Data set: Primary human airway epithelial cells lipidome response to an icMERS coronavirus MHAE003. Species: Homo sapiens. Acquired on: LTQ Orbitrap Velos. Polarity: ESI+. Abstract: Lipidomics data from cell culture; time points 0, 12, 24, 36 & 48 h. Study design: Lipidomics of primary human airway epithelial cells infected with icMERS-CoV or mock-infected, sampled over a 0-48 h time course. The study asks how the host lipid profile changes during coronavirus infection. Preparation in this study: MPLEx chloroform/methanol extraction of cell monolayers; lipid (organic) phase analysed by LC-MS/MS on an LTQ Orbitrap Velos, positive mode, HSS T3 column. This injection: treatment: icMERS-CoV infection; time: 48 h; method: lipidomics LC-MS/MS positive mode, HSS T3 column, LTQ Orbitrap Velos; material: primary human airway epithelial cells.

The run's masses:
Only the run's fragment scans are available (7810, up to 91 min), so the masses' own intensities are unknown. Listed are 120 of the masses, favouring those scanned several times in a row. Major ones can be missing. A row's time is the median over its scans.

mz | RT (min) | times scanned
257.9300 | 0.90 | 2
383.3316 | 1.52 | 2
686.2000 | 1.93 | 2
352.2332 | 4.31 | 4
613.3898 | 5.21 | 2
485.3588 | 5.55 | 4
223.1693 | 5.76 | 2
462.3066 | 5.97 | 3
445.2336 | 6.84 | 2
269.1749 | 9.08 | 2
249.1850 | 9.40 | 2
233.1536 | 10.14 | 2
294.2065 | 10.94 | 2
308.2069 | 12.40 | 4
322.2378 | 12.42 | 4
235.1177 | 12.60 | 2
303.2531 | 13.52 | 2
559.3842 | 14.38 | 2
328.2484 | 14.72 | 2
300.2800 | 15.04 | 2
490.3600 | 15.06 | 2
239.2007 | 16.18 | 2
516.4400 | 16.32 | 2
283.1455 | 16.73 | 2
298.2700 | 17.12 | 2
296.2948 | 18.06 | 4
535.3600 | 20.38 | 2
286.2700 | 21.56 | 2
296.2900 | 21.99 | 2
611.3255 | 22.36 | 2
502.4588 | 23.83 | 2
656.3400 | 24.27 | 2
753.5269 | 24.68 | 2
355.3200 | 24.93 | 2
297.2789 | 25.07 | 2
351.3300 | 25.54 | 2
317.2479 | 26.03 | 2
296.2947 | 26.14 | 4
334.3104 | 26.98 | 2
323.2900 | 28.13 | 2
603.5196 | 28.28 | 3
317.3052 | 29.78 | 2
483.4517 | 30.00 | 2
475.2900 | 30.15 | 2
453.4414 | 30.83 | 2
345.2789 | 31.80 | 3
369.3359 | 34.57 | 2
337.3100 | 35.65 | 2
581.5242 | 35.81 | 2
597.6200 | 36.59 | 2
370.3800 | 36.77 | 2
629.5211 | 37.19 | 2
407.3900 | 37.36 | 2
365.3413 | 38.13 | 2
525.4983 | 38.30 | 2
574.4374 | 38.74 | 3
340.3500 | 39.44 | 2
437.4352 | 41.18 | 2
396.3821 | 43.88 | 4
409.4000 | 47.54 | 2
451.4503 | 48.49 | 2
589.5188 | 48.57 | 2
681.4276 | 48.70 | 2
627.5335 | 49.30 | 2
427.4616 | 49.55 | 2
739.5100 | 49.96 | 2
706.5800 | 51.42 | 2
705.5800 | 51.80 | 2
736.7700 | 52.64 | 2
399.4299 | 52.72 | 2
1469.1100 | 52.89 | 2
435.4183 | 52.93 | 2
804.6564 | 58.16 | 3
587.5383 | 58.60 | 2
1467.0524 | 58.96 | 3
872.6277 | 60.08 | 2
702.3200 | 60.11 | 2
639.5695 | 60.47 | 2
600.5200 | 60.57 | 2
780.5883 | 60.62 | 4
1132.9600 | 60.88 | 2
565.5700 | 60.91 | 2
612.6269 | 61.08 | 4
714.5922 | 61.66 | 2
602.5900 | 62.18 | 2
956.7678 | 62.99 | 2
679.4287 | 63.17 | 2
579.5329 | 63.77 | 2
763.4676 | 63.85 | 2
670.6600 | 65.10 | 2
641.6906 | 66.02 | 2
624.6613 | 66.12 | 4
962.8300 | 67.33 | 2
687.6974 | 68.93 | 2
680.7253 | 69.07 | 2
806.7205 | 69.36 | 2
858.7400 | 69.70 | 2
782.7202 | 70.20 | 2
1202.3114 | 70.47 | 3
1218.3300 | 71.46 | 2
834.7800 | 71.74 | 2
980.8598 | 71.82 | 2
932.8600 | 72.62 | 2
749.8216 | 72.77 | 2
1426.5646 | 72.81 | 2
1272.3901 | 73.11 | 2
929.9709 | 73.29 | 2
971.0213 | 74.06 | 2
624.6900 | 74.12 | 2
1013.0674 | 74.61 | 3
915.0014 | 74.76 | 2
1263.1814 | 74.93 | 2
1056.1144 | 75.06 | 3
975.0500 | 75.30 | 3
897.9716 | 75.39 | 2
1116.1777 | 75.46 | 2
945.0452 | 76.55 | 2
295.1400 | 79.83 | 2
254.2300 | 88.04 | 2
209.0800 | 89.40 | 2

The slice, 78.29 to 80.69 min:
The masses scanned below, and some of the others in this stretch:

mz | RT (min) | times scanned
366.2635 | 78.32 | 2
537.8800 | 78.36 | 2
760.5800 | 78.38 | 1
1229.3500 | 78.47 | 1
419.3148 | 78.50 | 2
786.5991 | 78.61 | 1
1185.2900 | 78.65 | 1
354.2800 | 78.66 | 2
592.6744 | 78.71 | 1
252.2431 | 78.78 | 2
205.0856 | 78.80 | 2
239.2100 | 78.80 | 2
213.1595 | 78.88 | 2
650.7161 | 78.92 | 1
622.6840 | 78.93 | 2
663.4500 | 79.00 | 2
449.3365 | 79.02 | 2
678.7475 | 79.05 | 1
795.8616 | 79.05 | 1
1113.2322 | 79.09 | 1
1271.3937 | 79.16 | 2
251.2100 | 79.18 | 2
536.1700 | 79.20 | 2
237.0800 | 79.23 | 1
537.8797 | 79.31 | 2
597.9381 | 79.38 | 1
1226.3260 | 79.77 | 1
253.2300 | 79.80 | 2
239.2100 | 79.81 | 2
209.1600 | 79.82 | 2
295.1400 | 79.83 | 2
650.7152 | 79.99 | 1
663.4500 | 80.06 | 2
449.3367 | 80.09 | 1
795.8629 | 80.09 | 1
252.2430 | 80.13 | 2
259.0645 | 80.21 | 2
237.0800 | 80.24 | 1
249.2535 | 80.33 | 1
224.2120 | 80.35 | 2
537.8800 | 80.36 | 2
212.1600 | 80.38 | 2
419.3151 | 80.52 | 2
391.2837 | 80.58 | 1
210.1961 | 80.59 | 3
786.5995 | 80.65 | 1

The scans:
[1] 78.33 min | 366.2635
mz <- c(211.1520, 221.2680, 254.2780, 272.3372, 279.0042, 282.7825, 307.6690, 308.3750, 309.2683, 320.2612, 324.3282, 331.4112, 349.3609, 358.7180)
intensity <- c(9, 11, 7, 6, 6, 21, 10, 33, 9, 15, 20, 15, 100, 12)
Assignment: Tentative composition C21H36NO4+. A better scan would help confirm this. Much of the strong signal is not assigned to this ion.

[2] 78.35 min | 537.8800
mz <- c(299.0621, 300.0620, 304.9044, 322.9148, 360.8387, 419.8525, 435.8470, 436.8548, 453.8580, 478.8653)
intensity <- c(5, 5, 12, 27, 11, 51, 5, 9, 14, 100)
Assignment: Likely inorganic or metal-containing ion. (p = 0.80)

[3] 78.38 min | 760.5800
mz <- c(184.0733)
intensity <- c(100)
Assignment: Tentatively the lipid PC 34:1 (C42H82NO8P, [M+H]+). A better scan would help confirm this. (p = 0.56).
Peak formulas, by exact mass:
- 184.0733 C5H15NO4P+

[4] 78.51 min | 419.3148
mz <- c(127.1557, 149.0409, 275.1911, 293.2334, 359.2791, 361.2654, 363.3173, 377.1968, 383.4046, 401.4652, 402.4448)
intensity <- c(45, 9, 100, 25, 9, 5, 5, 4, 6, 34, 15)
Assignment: Tentative composition C26H43O4+. A better scan would help confirm this. Much of the strong signal is not assigned to this ion.

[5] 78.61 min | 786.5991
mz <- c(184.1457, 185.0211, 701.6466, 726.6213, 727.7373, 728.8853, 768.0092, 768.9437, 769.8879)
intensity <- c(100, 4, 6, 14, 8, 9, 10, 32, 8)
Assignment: Tentative composition C44H85NO8P+. (p = 0.83). Class: Glycerophospholipids.
Peak formulas, by exact mass:
- 185.0211 C4H10O6P+

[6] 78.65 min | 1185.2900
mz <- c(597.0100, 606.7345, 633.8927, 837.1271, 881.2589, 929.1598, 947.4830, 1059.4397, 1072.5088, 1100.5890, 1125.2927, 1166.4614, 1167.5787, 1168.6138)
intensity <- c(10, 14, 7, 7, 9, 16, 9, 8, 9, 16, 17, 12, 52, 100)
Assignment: Tentative composition C54H57O30+.

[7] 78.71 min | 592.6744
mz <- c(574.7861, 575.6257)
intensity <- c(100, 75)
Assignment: Tentative composition C41H86N+.

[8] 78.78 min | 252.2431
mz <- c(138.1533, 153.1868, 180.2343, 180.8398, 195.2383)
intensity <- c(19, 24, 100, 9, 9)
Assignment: Ion formula C15H30N3+; adduct and structure open. A better scan would help confirm this. Much of the strong signal is not assigned to this ion.

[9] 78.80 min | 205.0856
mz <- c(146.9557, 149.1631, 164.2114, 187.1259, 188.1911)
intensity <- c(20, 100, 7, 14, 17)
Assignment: Tentative composition C12H13O3+. A better scan would help confirm this. Much of the strong signal is not assigned to this ion.

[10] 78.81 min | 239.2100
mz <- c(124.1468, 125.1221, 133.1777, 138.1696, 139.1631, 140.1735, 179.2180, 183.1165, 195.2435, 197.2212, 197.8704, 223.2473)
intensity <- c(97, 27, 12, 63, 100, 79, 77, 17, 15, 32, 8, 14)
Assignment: Ion formula C14H27N2O+; adduct and structure open. A better scan would help confirm this. Much of the strong signal is not assigned to this ion.

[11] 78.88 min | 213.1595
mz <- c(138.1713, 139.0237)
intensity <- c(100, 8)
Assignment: Ion formula C11H21N2O2+; adduct and structure open. A better scan would help confirm this. Much of the strong signal is not assigned to this ion.

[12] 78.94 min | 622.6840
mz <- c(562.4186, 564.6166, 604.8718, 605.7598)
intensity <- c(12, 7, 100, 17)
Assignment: Tentative composition C42H88NO+. A better scan would help confirm this.

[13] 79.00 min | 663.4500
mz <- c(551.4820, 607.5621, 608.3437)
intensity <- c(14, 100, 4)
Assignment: Ion formula C42H64O4P+; adduct and structure open. A better scan would help confirm this. Much of the strong signal is not assigned to this ion.

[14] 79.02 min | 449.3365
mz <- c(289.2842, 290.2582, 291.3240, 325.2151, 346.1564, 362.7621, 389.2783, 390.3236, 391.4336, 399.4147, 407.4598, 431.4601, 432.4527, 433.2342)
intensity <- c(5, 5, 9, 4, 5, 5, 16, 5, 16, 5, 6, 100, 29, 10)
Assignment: Tentative composition C26H45N2O4+. A better scan would help confirm this.

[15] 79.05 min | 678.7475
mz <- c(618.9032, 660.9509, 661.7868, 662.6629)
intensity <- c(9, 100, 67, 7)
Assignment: Likely inorganic or metal-containing ion. A better scan would help confirm this. (p = 0.78)

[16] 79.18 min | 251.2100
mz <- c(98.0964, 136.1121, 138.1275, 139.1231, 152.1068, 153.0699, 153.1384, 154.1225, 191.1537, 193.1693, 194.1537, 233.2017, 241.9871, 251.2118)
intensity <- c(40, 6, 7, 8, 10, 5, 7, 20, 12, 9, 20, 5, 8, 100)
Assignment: Candidate ion formulas, none certain: C15H27N2O+ 0.87. Top candidate: [M+H]+ of C15H26N2O. Under C15H27N2O+: fragments: 233.2017 C15H25N2+, 194.1537 C12H20NO+, 193.1693 C12H21N2+, 191.1537 C12H19N2+, 154.1225 C9H16NO+, 153.1384 C9H17N2+, 152.1068 C9H14NO+, 139.1231 C8H15N2+, 138.1275 C9H16N+, 136.1121 C9H14N+, 98.0964 C6H12N+.

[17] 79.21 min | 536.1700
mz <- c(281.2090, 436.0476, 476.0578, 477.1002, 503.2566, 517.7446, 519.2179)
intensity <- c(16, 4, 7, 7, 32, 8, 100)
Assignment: Likely siloxane background ion. A better scan would help confirm this. (p = 0.93)

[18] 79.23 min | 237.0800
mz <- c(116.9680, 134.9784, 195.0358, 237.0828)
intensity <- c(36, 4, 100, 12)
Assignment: Likely inorganic or metal-containing ion. (p = 0.93)

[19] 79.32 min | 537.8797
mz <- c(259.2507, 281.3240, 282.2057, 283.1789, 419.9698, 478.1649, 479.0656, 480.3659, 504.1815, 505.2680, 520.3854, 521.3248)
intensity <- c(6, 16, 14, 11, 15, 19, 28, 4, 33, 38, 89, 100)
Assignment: Likely inorganic or metal-containing ion. A better scan would help confirm this. (p = 0.78)

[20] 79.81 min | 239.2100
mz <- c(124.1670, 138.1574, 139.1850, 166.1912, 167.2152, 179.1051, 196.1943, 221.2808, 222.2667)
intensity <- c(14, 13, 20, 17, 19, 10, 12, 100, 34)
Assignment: Ion formula C14H27N2O+; adduct and structure open. A better scan would help confirm this. Much of the strong signal is not assigned to this ion.

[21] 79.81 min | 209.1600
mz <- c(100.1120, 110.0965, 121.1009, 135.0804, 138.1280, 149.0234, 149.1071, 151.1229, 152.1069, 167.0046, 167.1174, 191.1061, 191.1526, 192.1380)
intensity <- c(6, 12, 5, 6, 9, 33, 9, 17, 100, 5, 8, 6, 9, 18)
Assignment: Unassigned.

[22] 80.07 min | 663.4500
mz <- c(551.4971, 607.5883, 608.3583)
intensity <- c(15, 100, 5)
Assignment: Ion formula C42H64O4P+; adduct and structure open. A better scan would help confirm this. Much of the strong signal is not assigned to this ion.

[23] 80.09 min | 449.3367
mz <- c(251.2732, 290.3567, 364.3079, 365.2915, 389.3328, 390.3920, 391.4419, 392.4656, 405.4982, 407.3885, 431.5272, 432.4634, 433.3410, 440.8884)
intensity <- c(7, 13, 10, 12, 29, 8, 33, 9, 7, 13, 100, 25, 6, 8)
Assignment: Tentative composition C26H45N2O4+. A better scan would help confirm this. Much of the strong signal is not assigned to this ion.

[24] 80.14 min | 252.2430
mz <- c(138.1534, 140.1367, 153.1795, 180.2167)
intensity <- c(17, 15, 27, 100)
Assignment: Ion formula C15H30N3+; adduct and structure open. A better scan would help confirm this. Much of the strong signal is not assigned to this ion.

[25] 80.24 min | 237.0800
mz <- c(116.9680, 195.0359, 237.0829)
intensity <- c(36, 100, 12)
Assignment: Likely inorganic or metal-containing ion. (p = 0.93)

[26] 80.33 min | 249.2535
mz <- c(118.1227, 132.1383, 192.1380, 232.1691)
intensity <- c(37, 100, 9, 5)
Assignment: Fragments with one fitting formula: 132.1383 C7H18NO+, 118.1227 C6H16NO+.

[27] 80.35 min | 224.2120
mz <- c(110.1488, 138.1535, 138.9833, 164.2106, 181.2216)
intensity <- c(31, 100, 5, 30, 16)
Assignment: Ion formula C13H26N3+; adduct and structure open. A better scan would help confirm this. Much of the strong signal is not assigned to this ion.

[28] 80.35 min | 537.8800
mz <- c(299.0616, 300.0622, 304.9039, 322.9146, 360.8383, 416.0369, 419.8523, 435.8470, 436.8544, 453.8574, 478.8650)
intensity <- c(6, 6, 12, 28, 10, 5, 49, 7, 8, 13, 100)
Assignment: Likely inorganic or metal-containing ion. (p = 0.80)

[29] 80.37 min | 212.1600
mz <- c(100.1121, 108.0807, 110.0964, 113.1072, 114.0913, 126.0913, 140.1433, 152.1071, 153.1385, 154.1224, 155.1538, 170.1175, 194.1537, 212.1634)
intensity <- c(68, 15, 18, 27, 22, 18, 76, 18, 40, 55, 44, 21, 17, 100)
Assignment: Not annotated.

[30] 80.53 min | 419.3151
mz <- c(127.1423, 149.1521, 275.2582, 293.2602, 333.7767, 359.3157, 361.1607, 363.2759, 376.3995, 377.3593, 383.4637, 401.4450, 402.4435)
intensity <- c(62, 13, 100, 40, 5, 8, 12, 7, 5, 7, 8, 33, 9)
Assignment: Tentative composition C26H43O4+. A better scan would help confirm this. Much of the strong signal is not assigned to this ion.

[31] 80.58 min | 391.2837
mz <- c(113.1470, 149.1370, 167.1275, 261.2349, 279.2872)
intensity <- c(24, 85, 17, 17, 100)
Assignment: Tentative composition C24H39O4+. A better scan would help confirm this. Much of the strong signal is not assigned to this ion.

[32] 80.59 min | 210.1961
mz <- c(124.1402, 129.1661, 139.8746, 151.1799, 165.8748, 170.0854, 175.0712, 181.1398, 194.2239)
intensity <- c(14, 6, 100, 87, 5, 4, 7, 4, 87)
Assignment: Ion formula C12H24N3+; adduct and structure open. A better scan would help confirm this. Much of the strong signal is not assigned to this ion.

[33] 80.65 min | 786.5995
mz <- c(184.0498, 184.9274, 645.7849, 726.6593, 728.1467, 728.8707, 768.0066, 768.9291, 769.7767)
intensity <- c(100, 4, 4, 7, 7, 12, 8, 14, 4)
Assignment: Tentative composition C44H85NO8P+. (p = 0.61)

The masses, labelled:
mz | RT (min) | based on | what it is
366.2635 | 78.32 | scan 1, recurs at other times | tentatively C21H36NO4+ (the spectrum may be mixed) (perhaps background, or a peak's tail)
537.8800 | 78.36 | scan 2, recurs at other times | probably an inorganic or metal-containing ion (perhaps background, or a peak's tail)
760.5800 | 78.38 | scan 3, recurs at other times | tentatively PC 34:1, C42H82NO8P [M+H]+ (perhaps background, or a peak's tail)
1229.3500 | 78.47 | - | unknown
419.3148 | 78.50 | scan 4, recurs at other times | tentatively C26H43O4+ (the spectrum may be mixed) (perhaps background, or a peak's tail)
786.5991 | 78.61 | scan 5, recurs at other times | tentatively C44H85NO8P+ (perhaps background, or a peak's tail)
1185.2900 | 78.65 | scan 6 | tentatively C54H57O30+
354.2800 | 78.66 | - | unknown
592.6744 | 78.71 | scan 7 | tentatively C41H86N+
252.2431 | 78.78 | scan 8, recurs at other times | probably C15H30N3+ (the spectrum may be mixed) (perhaps background, or a peak's tail)
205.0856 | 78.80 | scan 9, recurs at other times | tentatively C12H13O3+ (the spectrum may be mixed) (perhaps background, or a peak's tail)
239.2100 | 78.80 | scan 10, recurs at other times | probably C14H27N2O+ (the spectrum may be mixed) (perhaps background, or a peak's tail)
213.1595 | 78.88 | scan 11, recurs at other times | probably C11H21N2O2+ (the spectrum may be mixed) (perhaps background, or a peak's tail)
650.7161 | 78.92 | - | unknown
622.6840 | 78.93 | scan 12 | tentatively C42H88NO+
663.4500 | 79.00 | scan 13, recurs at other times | probably C42H64O4P+ (the spectrum may be mixed) (perhaps background, or a peak's tail)
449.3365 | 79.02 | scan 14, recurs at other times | tentatively C26H45N2O4+ (perhaps background, or a peak's tail)
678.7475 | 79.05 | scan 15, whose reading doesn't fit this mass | unknown
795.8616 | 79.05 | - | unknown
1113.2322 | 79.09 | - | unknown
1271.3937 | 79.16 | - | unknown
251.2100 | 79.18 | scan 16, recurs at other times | unknown (perhaps background, or a peak's tail)
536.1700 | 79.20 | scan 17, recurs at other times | probably a siloxane background ion (perhaps background, or a peak's tail)
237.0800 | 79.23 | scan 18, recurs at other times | probably an inorganic or metal-containing ion (perhaps background, or a peak's tail)
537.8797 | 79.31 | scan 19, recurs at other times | probably an inorganic or metal-containing ion (perhaps background, or a peak's tail)
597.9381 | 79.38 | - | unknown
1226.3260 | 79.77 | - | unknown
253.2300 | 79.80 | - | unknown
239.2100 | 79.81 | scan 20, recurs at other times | probably C14H27N2O+ (the spectrum may be mixed) (perhaps background, or a peak's tail)
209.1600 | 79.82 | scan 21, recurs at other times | unknown (perhaps background, or a peak's tail)
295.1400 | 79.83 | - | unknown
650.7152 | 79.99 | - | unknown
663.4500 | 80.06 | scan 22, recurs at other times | probably C42H64O4P+ (the spectrum may be mixed) (perhaps background, or a peak's tail)
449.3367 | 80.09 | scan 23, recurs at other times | tentatively C26H45N2O4+ (the spectrum may be mixed) (perhaps background, or a peak's tail)
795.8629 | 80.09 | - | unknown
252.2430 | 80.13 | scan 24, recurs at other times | probably C15H30N3+ (the spectrum may be mixed) (perhaps background, or a peak's tail)
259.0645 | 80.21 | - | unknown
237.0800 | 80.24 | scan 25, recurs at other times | probably an inorganic or metal-containing ion (perhaps background, or a peak's tail)
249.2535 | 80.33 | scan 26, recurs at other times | unknown (perhaps background, or a peak's tail)
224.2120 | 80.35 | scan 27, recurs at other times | probably C13H26N3+ (the spectrum may be mixed) (perhaps background, or a peak's tail)
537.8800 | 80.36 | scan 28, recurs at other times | probably an inorganic or metal-containing ion (perhaps background, or a peak's tail)
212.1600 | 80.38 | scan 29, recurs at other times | unknown (perhaps background, or a peak's tail)
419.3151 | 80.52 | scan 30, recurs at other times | tentatively C26H43O4+ (the spectrum may be mixed) (perhaps background, or a peak's tail)
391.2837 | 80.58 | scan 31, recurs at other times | tentatively C24H39O4+ (the spectrum may be mixed) (perhaps background, or a peak's tail)
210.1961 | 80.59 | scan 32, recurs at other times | probably C12H24N3+ (the spectrum may be mixed) (perhaps background, or a peak's tail)
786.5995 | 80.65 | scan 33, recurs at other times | tentatively C44H85NO8P+ (perhaps background, or a peak's tail)